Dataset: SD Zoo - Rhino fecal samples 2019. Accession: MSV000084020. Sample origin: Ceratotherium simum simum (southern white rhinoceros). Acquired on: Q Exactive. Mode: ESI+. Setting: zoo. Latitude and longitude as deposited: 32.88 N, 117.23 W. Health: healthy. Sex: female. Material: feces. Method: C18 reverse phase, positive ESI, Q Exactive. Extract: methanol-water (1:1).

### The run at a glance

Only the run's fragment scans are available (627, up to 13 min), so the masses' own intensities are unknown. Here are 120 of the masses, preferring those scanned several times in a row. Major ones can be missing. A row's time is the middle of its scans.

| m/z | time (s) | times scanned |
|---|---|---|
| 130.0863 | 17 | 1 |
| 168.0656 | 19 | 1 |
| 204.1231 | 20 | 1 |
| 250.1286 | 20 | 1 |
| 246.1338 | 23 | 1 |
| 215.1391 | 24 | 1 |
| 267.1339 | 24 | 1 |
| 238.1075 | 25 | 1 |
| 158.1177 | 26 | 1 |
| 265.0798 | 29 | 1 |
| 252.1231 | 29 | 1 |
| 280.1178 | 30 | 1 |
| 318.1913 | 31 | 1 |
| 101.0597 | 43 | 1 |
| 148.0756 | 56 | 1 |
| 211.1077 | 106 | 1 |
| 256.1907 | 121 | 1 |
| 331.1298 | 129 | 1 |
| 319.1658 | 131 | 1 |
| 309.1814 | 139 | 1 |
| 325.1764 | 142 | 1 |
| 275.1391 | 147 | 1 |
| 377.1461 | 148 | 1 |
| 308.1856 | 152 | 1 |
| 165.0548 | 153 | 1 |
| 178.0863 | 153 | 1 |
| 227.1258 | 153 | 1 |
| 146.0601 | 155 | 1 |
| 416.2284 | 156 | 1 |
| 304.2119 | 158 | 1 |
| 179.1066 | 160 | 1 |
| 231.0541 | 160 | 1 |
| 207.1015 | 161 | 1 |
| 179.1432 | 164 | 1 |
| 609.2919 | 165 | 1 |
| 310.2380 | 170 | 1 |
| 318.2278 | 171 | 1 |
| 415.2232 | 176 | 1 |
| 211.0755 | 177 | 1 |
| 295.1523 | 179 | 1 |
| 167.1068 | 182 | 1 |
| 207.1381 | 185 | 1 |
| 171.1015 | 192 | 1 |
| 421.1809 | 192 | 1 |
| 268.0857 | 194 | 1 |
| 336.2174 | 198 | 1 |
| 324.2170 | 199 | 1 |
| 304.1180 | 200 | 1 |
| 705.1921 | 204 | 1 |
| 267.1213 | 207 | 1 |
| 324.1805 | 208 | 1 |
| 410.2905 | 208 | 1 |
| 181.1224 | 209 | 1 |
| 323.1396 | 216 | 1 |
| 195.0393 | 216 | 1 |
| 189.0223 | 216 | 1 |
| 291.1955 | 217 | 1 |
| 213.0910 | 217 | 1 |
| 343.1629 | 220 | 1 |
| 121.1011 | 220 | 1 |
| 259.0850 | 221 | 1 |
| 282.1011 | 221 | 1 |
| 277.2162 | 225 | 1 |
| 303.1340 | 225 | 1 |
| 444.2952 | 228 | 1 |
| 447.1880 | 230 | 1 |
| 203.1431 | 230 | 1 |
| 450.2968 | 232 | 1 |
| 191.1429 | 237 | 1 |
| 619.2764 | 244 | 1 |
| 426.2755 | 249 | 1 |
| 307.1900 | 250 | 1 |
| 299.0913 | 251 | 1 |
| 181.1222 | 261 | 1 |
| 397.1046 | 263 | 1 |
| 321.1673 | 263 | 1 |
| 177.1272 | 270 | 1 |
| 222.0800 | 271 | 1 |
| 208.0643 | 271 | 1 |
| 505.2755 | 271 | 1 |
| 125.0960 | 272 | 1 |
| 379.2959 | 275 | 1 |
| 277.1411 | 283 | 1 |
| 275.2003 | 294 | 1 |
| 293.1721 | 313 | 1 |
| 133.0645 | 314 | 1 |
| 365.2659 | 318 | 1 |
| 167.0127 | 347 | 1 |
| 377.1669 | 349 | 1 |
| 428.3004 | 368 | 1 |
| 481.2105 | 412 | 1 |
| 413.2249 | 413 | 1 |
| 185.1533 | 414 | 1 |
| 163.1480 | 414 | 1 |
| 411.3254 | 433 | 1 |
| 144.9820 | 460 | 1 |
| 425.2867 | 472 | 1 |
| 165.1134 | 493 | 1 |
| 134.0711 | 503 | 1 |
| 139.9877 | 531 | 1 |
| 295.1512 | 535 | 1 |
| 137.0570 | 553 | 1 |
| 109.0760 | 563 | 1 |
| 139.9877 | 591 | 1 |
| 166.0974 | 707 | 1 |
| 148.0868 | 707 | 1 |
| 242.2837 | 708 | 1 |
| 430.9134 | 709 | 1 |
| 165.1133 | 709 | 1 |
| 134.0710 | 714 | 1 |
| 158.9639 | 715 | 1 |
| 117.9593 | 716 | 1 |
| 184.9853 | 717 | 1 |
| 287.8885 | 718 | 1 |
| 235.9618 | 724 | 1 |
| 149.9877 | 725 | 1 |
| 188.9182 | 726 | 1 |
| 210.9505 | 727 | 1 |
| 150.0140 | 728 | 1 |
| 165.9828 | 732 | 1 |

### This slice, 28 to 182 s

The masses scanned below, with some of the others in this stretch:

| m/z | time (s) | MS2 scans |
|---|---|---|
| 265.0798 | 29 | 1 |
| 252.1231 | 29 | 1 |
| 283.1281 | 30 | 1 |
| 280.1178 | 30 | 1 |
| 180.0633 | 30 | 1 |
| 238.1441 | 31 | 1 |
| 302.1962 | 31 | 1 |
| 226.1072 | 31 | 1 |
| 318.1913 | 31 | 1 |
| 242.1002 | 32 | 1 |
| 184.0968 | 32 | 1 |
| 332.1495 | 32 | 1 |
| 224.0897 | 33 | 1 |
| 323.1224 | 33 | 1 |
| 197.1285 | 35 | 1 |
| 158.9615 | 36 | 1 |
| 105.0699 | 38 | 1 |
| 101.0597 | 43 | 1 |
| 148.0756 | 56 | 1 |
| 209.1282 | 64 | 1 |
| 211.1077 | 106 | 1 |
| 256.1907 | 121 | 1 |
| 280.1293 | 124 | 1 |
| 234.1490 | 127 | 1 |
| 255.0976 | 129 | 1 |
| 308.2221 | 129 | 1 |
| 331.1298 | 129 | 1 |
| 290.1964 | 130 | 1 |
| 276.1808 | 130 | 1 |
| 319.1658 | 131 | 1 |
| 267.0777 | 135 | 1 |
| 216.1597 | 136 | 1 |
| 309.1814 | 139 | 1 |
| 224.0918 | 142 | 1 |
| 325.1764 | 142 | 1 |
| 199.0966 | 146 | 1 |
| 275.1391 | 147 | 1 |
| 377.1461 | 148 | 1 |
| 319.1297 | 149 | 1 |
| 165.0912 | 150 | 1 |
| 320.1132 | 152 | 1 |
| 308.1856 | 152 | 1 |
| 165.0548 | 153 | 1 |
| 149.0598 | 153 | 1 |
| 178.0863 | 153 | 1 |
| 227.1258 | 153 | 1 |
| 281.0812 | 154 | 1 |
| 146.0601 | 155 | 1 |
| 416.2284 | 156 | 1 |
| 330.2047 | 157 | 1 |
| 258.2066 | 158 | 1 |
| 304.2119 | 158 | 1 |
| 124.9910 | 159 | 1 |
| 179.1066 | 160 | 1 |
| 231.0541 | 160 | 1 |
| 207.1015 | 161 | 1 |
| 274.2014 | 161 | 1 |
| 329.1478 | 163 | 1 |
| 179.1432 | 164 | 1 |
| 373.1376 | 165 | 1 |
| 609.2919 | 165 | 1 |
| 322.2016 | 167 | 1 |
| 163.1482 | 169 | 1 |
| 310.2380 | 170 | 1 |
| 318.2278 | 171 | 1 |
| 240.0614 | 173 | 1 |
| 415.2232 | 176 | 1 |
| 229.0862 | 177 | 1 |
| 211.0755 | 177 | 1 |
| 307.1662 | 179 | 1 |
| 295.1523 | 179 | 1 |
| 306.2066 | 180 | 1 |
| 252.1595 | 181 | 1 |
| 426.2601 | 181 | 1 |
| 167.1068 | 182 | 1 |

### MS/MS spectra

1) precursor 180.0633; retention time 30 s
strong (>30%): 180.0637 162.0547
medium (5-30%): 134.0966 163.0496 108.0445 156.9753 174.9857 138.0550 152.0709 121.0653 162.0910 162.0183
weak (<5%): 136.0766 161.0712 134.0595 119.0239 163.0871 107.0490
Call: Ion formula C7H11NNaO3+; adduct and structure open. This ion alone may not settle the call.

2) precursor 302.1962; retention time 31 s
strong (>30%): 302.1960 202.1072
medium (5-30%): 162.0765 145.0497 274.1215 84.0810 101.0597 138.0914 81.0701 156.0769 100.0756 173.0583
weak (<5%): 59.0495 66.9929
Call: Likely formula C15H27NO5 ([M+H]+, ion C15H28NO5+). Estimated probability 0.73.
Annotated peaks:
59.0495 C3H7O+
81.0701 C6H9+
84.0810 C5H10N+
100.0756 C5H10NO+
101.0597 C5H9O2+
138.0914 C8H12NO+
145.0497 C6H9O4+
162.0765 C6H12NO4+
202.1072 C9H16NO4+
302.1960 C15H28NO5+ (precursor)

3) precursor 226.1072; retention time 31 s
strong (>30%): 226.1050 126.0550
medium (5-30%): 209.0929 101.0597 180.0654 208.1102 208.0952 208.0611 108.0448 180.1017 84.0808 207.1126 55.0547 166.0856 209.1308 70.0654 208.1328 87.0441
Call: Mass differences fit CH2O2 to 180.1017, C2H6O to 180.0654, C2H4O2 to 166.0856. Fragments with one fitting formula: 126.0550 C6H8NO2+, 108.0448 C6H6NO+, 101.0597 C5H9O2+, 87.0441 C4H7O2+, 84.0808 C5H10N+, 70.0654 C4H8N+, 55.0547 C4H7+. Often a marker: 84.0808 (lysine or pipecolate immonium), 70.0654 (proline immonium); isomers are possible.

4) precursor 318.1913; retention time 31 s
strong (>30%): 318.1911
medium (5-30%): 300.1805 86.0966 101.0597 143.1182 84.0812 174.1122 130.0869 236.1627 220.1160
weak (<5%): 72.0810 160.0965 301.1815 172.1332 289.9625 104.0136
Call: Best ion formula, uncertain: C15H28NO6+. A better scan would help confirm this. Estimated probability 0.82.
Candidates for C15H27NO6 [M+H]+, with the chance of each:
CC(C)C(O)(C(=O)OCC1CC[N+]2([O-])CCC(O)C12)C(C)O: 0.17
CC(C)C(O)(C(=O)OC1CC[N+]2([O-])CCC(CO)C12)C(C)O: 0.11
not listed: 0.72
Annotated peaks:
72.0810 C4H10N+
84.0812 C5H10N+
86.0966 C5H12N+
101.0597 C5H9O2+
130.0869 C6H12NO2+
160.0965 C7H14NO3+
172.1332 C9H18NO2+
174.1122 C8H16NO3+
300.1805 C15H26NO5+
318.1911 C15H28NO6+ (precursor)

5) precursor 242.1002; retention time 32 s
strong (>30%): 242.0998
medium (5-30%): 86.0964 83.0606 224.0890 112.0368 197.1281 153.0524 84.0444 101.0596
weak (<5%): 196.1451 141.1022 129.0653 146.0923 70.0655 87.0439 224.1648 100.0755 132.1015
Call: [M+Na]+ of C9H17NO5; best candidate, uncertain: pantothenic acid, CC(C)(CO)C(O)C(=O)NCCC(=O)O. Estimated probability 0.57.
Candidates for C9H17NO5 [M+Na]+, with the chance of each:
pantothenic acid, CC(C)(CO)C(O)C(=O)NCCC(=O)O: 0.57
not listed: 0.43
Annotated peaks:
70.0655 C4H8N+
84.0444 C4H6NO+
86.0964 C5H12N+
87.0439 C4H7O2+
100.0755 C5H10NO+
101.0596 C5H9O2+
112.0368 C3H7NNaO2+
132.1015 C6H14NO2+
153.0524 C6H10NaO3+
224.0890 C9H15NNaO4+
242.0998 C9H17NNaO5+ (precursor)

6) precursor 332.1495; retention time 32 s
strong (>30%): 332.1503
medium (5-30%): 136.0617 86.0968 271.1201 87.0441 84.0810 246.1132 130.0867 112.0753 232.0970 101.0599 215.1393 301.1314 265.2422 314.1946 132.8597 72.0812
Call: Best ion formula, uncertain: C18H22NO5+. A better scan would help confirm this. Estimated probability 0.80.
Annotated peaks:
72.0812 C4H10N+
84.0810 C5H10N+
86.0968 C5H12N+
87.0441 C4H7O2+
101.0599 C5H9O2+
112.0753 C6H10NO+
130.0867 C6H12NO2+
232.0970 C13H14NO3+
246.1132 C14H16NO3+
271.1201 C16H17NO3+•
301.1314 C17H19NO4+•
332.1503 C18H22NO5+ (precursor)

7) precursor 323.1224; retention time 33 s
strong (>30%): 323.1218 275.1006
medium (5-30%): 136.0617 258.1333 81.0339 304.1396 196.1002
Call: Fragments with one fitting formula: 136.0617 C5H6N5+, 81.0339 C5H5O+. Often a marker: 136.0617 (protonated adenine); isomers are possible.

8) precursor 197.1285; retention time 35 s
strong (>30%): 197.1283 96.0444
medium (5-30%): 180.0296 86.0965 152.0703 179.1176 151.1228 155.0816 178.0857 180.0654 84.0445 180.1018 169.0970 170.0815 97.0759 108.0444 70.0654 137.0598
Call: Ion formula C10H17N2O2+; adduct and structure open. Estimated probability 1.00.
Candidates for C10H13NO2 [M+NH4]+, with the chance of each:
N-Methylnorsalsolinol, CN1CCc2cc(O)c(O)cc2C1: 0.25
Salsolinol, CC1NCCc2cc(O)c(O)cc21: 0.09
not listed: 0.66
Annotated peaks:
70.0654 C4H8N+
84.0445 C4H6NO+
86.0965 C5H12N+
96.0444 C5H6NO+
97.0759 C5H9N2+
108.0444 C6H6NO+
137.0598 C8H9O2+
151.1228 C9H15N2+
152.0703 C8H10NO2+
155.0816 C7H11N2O2+
169.0970 C8H13N2O2+
179.1176 C10H15N2O+
180.1018 C10H14NO2+
197.1283 C10H17N2O2+ (precursor)

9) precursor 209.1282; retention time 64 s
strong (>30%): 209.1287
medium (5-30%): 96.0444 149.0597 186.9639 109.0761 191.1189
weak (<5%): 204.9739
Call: Ion formula C11H17N2O2+; adduct and structure open. Estimated probability 0.96.
Annotated peaks:
96.0444 C5H6NO+
109.0761 C6H9N2+
149.0597 C9H9O2+
191.1189 C11H15N2O+
209.1287 C11H17N2O2+ (precursor)

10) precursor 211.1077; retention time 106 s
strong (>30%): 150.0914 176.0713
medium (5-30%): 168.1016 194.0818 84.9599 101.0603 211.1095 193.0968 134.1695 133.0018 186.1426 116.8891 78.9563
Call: Likely formula C10H14N2O3 ([M+H]+, ion C10H15N2O3+). Estimated probability 0.95.
Candidates for C10H14N2O3 [M+H]+, with the chance of each:
NC(=O)c1ccn(CCCCC(=O)O)c1 (in silico): 0.10
not listed: 0.90
Annotated peaks:
101.0603 C5H9O2+
150.0914 C9H12NO+
168.1016 C9H14NO2+
176.0713 C10H10NO2+
193.0968 C10H13N2O2+
194.0818 C10H12NO3+
211.1095 C10H15N2O3+ (precursor)

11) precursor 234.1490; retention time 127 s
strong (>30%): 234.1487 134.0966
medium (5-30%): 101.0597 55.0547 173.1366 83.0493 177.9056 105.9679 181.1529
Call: Ion formula C14H20NO2+; adduct and structure open. Estimated probability 1.00.
Candidates, with the chance of each:
O=C(O)CCCC[n+]1ccc2c(c1)CCCC2 as [M]+ (in silico): 0.08
4-(3,4-dihydro-1H-isoquinolin-2-yl)pentanoic acid, CC(CCC(=O)O)N1CCc2ccccc2C1 as [M+H]+: 0.03
O=C(O)CCCC[n+]1cccc2c1CCCC2 as [M]+ (in silico): 0.03
not listed: 0.86
Annotated peaks:
55.0547 C4H7+
83.0493 C5H7O+
101.0597 C5H9O2+
134.0966 C9H12N+
234.1487 C14H20NO2+ (precursor)

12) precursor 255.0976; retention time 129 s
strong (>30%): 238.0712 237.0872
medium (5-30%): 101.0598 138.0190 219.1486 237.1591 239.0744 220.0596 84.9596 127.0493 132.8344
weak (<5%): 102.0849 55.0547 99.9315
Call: Ion formula C11H15N2O5+; adduct and structure open. Estimated probability 1.00.
Annotated peaks:
55.0547 C4H7+
101.0598 C5H9O2+
127.0493 C5H7N2O2+
138.0190 C6H4NO3+
220.0596 C11H10NO4+
237.0872 C11H13N2O4+
238.0712 C11H12NO5+

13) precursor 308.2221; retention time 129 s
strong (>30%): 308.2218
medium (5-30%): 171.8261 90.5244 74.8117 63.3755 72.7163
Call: Best ion formula, uncertain: C18H30NO3+. A better scan would help confirm this.

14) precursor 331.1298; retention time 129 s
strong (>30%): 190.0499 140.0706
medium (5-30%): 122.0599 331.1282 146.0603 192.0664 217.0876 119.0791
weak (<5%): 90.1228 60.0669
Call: Fragments with one fitting formula: 140.0706 C7H10NO2+, 122.0599 C7H8NO+.

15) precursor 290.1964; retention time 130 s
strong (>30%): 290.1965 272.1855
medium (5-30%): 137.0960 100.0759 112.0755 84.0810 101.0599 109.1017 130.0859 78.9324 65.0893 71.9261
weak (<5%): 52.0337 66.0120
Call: Likely formula C14H27NO5 ([M+H]+, ion C14H28NO5+). Estimated probability 0.96.
Annotated peaks:
84.0810 C5H10N+
100.0759 C5H10NO+
101.0599 C5H9O2+
109.1017 C8H13+
112.0755 C6H10NO+
130.0859 C6H12NO2+
137.0960 C9H13O+
272.1855 C14H26NO4+
290.1965 C14H28NO5+ (precursor)

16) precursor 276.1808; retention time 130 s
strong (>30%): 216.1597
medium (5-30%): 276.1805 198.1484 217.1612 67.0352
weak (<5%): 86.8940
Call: Likely formula C13H25NO5 ([M+H]+, ion C13H26NO5+). Estimated probability 0.95.
Annotated peaks:
198.1484 C11H20NO2+
216.1597 C11H22NO3+
276.1805 C13H26NO5+ (precursor)

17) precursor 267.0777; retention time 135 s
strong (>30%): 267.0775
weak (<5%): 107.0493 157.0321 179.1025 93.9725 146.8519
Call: Best ion formula, uncertain: C10H16N2NaO3S+. Estimated probability 0.51.
Annotated peaks:
93.9725 C2HNNaS+
107.0493 C7H7O+
157.0321 C7H9O2S+
267.0775 C10H16N2NaO3S+ (precursor)

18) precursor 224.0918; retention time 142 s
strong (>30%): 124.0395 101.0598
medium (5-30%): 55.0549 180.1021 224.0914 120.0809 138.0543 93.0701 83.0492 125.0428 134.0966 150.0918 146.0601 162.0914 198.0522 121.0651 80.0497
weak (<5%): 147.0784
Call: Ion formula C11H14NO4+; adduct and structure open. Estimated probability 0.99.
Annotated peaks:
55.0549 C4H7+
80.0497 C5H6N+
83.0492 C5H7O+
93.0701 C7H9+
101.0598 C5H9O2+
120.0809 C8H10N+
121.0651 C8H9O+
124.0395 C6H6NO2+
134.0966 C9H12N+
138.0543 C7H8NO2+
146.0601 C9H8NO+
150.0918 C9H12NO+
162.0914 C10H12NO+
180.1021 C10H14NO2+
224.0914 C11H14NO4+ (precursor)

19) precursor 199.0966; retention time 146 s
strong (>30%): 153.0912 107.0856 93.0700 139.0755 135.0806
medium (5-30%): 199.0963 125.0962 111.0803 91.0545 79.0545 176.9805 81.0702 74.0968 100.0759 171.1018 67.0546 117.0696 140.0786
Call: Likely formula C10H14O4 ([M+H]+, ion C10H15O4+). Estimated probability 0.81.
Annotated peaks:
67.0546 C5H7+
79.0545 C6H7+
81.0702 C6H9+
91.0545 C7H7+
93.0700 C7H9+
107.0856 C8H11+
111.0803 C7H11O+
117.0696 C9H9+
125.0962 C8H13O+
135.0806 C9H11O+
139.0755 C8H11O2+
153.0912 C9H13O2+
171.1018 C9H15O3+
199.0963 C10H15O4+ (precursor)

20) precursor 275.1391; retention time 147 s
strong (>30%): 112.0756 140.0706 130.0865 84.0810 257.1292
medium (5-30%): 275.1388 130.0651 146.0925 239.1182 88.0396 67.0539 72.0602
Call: Likely formula C15H18N2O3 ([M+H]+, ion C15H19N2O3+). Estimated probability 0.96.
Candidates for C15H18N2O3 [M+H]+, with the chance of each:
O=C(O)CCCCNCC(=O)c1c[nH]c2ccccc12 (in silico): 0.10
not listed: 0.90
Annotated peaks:
67.0539 C5H7+
84.0810 C5H10N+
88.0396 C3H6NO2+
112.0756 C6H10NO+
130.0651 C9H8N+
130.0865 C6H12NO2+
140.0706 C7H10NO2+
239.1182 C15H15N2O+
257.1292 C15H17N2O2+
275.1388 C15H19N2O3+ (precursor)

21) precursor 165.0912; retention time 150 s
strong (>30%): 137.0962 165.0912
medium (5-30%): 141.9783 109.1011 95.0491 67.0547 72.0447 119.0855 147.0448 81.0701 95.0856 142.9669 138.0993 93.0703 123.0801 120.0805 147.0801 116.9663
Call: Ion formula C10H13O2+; adduct and structure open. Estimated probability 1.00.
Annotated peaks:
67.0547 C5H7+
81.0701 C6H9+
93.0703 C7H9+
95.0491 C6H7O+
95.0856 C7H11+
109.1011 C8H13+
119.0855 C9H11+
123.0801 C8H11O+
137.0962 C9H13O+
147.0801 C10H11O+
165.0912 C10H13O2+ (precursor)

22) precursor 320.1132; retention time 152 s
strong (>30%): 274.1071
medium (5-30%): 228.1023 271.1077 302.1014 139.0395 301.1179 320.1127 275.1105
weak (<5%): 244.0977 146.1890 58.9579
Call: Likely formula C16H17NO6 ([M+H]+, ion C16H18NO6+). Estimated probability 0.82.
Annotated peaks:
139.0395 C7H7O3+
228.1023 C14H14NO2+
244.0977 C14H14NO3+
274.1071 C15H16NO4+
302.1014 C16H16NO5+
320.1127 C16H18NO6+ (precursor)

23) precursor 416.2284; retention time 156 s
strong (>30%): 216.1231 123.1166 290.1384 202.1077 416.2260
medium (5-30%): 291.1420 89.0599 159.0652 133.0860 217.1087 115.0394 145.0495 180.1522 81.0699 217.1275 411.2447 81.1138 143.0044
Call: Likely formula C20H33NO8 ([M+H]+, ion C20H34NO8+). A better scan would help confirm this. Estimated probability 0.87.
Annotated peaks:
81.0699 C6H9+
89.0599 C4H9O2+
115.0394 C5H7O3+
123.1166 C9H15+
133.0860 C6H13O3+
145.0495 C6H9O4+
159.0652 C7H11O4+
202.1077 C9H16NO4+
216.1231 C10H18NO4+
416.2260 C20H34NO8+ (precursor)

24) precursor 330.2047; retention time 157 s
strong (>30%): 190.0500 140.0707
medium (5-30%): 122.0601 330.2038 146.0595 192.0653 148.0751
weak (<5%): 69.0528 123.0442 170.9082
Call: Fragments with one fitting formula: 140.0707 C7H10NO2+, 122.0601 C7H8NO+.

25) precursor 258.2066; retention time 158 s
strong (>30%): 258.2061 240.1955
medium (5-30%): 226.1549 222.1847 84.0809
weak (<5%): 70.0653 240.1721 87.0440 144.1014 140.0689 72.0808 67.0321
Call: Likely formula C14H27NO3 ([M+H]+, ion C14H28NO3+). Estimated probability 0.96.
Annotated peaks:
70.0653 C4H8N+
72.0808 C4H10N+
84.0809 C5H10N+
87.0440 C4H7O2+
144.1014 C7H14NO2+
222.1847 C14H24NO+
240.1955 C14H26NO2+
258.2061 C14H28NO3+ (precursor)

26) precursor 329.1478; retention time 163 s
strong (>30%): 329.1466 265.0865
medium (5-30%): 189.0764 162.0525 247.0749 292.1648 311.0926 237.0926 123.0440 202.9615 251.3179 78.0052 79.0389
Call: Fragments with one fitting formula: 123.0440 C7H7O2+, 79.0389 C2H7O3+.

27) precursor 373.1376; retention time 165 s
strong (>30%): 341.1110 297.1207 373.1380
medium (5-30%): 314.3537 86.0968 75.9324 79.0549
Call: Best ion formula, uncertain: C17H22N2NaO6+. This ion alone may not settle the call. Estimated probability 0.66.
Annotated peaks:
79.0549 C6H7+
86.0968 C5H12N+
297.1207 C15H18N2NaO3+
341.1110 C16H18N2NaO5+
373.1380 C17H22N2NaO6+ (precursor)

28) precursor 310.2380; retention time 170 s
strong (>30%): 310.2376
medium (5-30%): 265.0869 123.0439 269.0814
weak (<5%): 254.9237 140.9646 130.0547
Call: Ion formula C18H32NO3+; adduct and structure open. A better scan would help confirm this.

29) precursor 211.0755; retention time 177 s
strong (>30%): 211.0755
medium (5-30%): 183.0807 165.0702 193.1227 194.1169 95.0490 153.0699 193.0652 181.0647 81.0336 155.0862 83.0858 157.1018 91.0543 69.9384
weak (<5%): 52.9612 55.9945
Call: Ion formula C14H11O2+; adduct and structure open. Estimated probability 0.98.
Annotated peaks:
81.0336 C5H5O+
91.0543 C7H7+
95.0490 C6H7O+
153.0699 C12H9+
155.0862 C12H11+
165.0702 C13H9+
181.0647 C13H9O+
183.0807 C13H11O+
193.0652 C14H9O+
211.0755 C14H11O2+ (precursor)

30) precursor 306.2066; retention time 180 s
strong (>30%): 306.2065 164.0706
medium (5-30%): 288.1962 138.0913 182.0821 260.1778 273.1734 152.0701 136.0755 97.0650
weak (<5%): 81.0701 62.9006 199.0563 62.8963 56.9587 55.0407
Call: Likely formula C18H27NO3 ([M+H]+, ion C18H28NO3+). Estimated probability 0.80.
Annotated peaks:
81.0701 C6H9+
97.0650 C6H9O+
136.0755 C8H10NO+
138.0913 C8H12NO+
152.0701 C8H10NO2+
164.0706 C9H10NO2+
182.0821 C9H12NO3+
260.1778 C17H24O2+•
273.1734 C17H23NO2+•
288.1962 C18H26NO2+
306.2065 C18H28NO3+ (precursor)

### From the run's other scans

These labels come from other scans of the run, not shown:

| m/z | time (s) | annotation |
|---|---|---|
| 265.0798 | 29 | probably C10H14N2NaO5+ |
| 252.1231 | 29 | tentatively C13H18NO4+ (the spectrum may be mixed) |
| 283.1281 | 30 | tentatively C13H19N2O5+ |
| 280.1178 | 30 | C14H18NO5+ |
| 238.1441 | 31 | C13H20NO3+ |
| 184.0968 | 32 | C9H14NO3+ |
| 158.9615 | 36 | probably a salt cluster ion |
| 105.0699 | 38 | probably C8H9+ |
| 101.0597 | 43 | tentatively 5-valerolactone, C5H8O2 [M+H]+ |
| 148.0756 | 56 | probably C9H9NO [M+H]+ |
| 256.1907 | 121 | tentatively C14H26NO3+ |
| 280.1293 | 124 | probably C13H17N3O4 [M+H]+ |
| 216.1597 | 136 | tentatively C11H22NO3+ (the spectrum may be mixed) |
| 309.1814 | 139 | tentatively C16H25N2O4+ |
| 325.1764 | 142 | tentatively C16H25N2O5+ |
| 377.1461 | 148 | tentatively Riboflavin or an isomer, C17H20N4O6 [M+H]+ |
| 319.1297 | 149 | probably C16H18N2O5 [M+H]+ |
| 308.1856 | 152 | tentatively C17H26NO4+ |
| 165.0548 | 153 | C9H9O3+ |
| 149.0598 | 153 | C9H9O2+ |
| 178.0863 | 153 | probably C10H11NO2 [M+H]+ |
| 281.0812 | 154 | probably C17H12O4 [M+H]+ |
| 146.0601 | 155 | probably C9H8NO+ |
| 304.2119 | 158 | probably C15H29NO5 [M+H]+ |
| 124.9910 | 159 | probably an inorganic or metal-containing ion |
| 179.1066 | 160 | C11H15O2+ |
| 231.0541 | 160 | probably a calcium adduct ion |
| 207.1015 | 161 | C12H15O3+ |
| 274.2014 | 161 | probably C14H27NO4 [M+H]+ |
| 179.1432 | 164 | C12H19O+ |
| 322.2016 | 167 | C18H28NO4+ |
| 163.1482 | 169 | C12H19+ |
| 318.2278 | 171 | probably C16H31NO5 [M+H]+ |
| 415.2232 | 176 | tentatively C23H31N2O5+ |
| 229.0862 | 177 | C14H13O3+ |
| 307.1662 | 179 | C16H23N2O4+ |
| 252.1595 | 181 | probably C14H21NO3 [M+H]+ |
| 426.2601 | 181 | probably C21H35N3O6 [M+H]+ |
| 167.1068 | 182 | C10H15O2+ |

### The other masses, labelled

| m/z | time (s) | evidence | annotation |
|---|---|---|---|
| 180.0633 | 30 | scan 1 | probably C7H11NNaO3+ |
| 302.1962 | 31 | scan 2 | probably C15H27NO5 [M+H]+ |
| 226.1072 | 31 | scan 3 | not assigned |
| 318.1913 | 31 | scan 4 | tentatively C15H28NO6+ |
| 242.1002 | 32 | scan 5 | tentatively pantothenic acid, C9H17NO5 [M+Na]+ |
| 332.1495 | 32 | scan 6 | tentatively C18H22NO5+ |
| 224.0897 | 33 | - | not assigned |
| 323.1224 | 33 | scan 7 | not assigned |
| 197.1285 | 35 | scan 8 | C10H17N2O2+ |
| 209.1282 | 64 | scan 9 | C11H17N2O2+ |
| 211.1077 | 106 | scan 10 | probably C10H14N2O3 [M+H]+ |
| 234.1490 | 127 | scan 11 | C14H20NO2+ |
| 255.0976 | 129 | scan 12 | C11H15N2O5+ |
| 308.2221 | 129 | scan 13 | tentatively C18H30NO3+ |
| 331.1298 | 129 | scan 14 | not assigned |
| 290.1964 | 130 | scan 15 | probably C14H27NO5 [M+H]+ |
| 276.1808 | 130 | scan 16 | probably C13H25NO5 [M+H]+ |
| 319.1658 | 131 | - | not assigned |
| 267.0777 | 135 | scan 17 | tentatively C10H16N2NaO3S+ |
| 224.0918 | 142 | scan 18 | C11H14NO4+ |
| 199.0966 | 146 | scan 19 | probably C10H14O4 [M+H]+ |
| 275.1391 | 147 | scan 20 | probably C15H18N2O3 [M+H]+ |
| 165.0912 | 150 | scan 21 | C10H13O2+ |
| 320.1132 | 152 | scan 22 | probably C16H17NO6 [M+H]+ |
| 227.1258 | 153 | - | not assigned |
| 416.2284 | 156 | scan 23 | probably C20H33NO8 [M+H]+ |
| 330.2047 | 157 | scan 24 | not assigned |
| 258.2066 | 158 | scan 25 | probably C14H27NO3 [M+H]+ |
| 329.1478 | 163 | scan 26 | not assigned |
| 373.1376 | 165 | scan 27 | tentatively C17H22N2NaO6+ |
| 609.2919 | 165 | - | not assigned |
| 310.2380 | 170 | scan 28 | probably C18H32NO3+ |
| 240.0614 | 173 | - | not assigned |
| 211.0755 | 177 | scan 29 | C14H11O2+ |
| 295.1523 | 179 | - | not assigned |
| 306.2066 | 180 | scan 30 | probably C18H27NO3 [M+H]+ |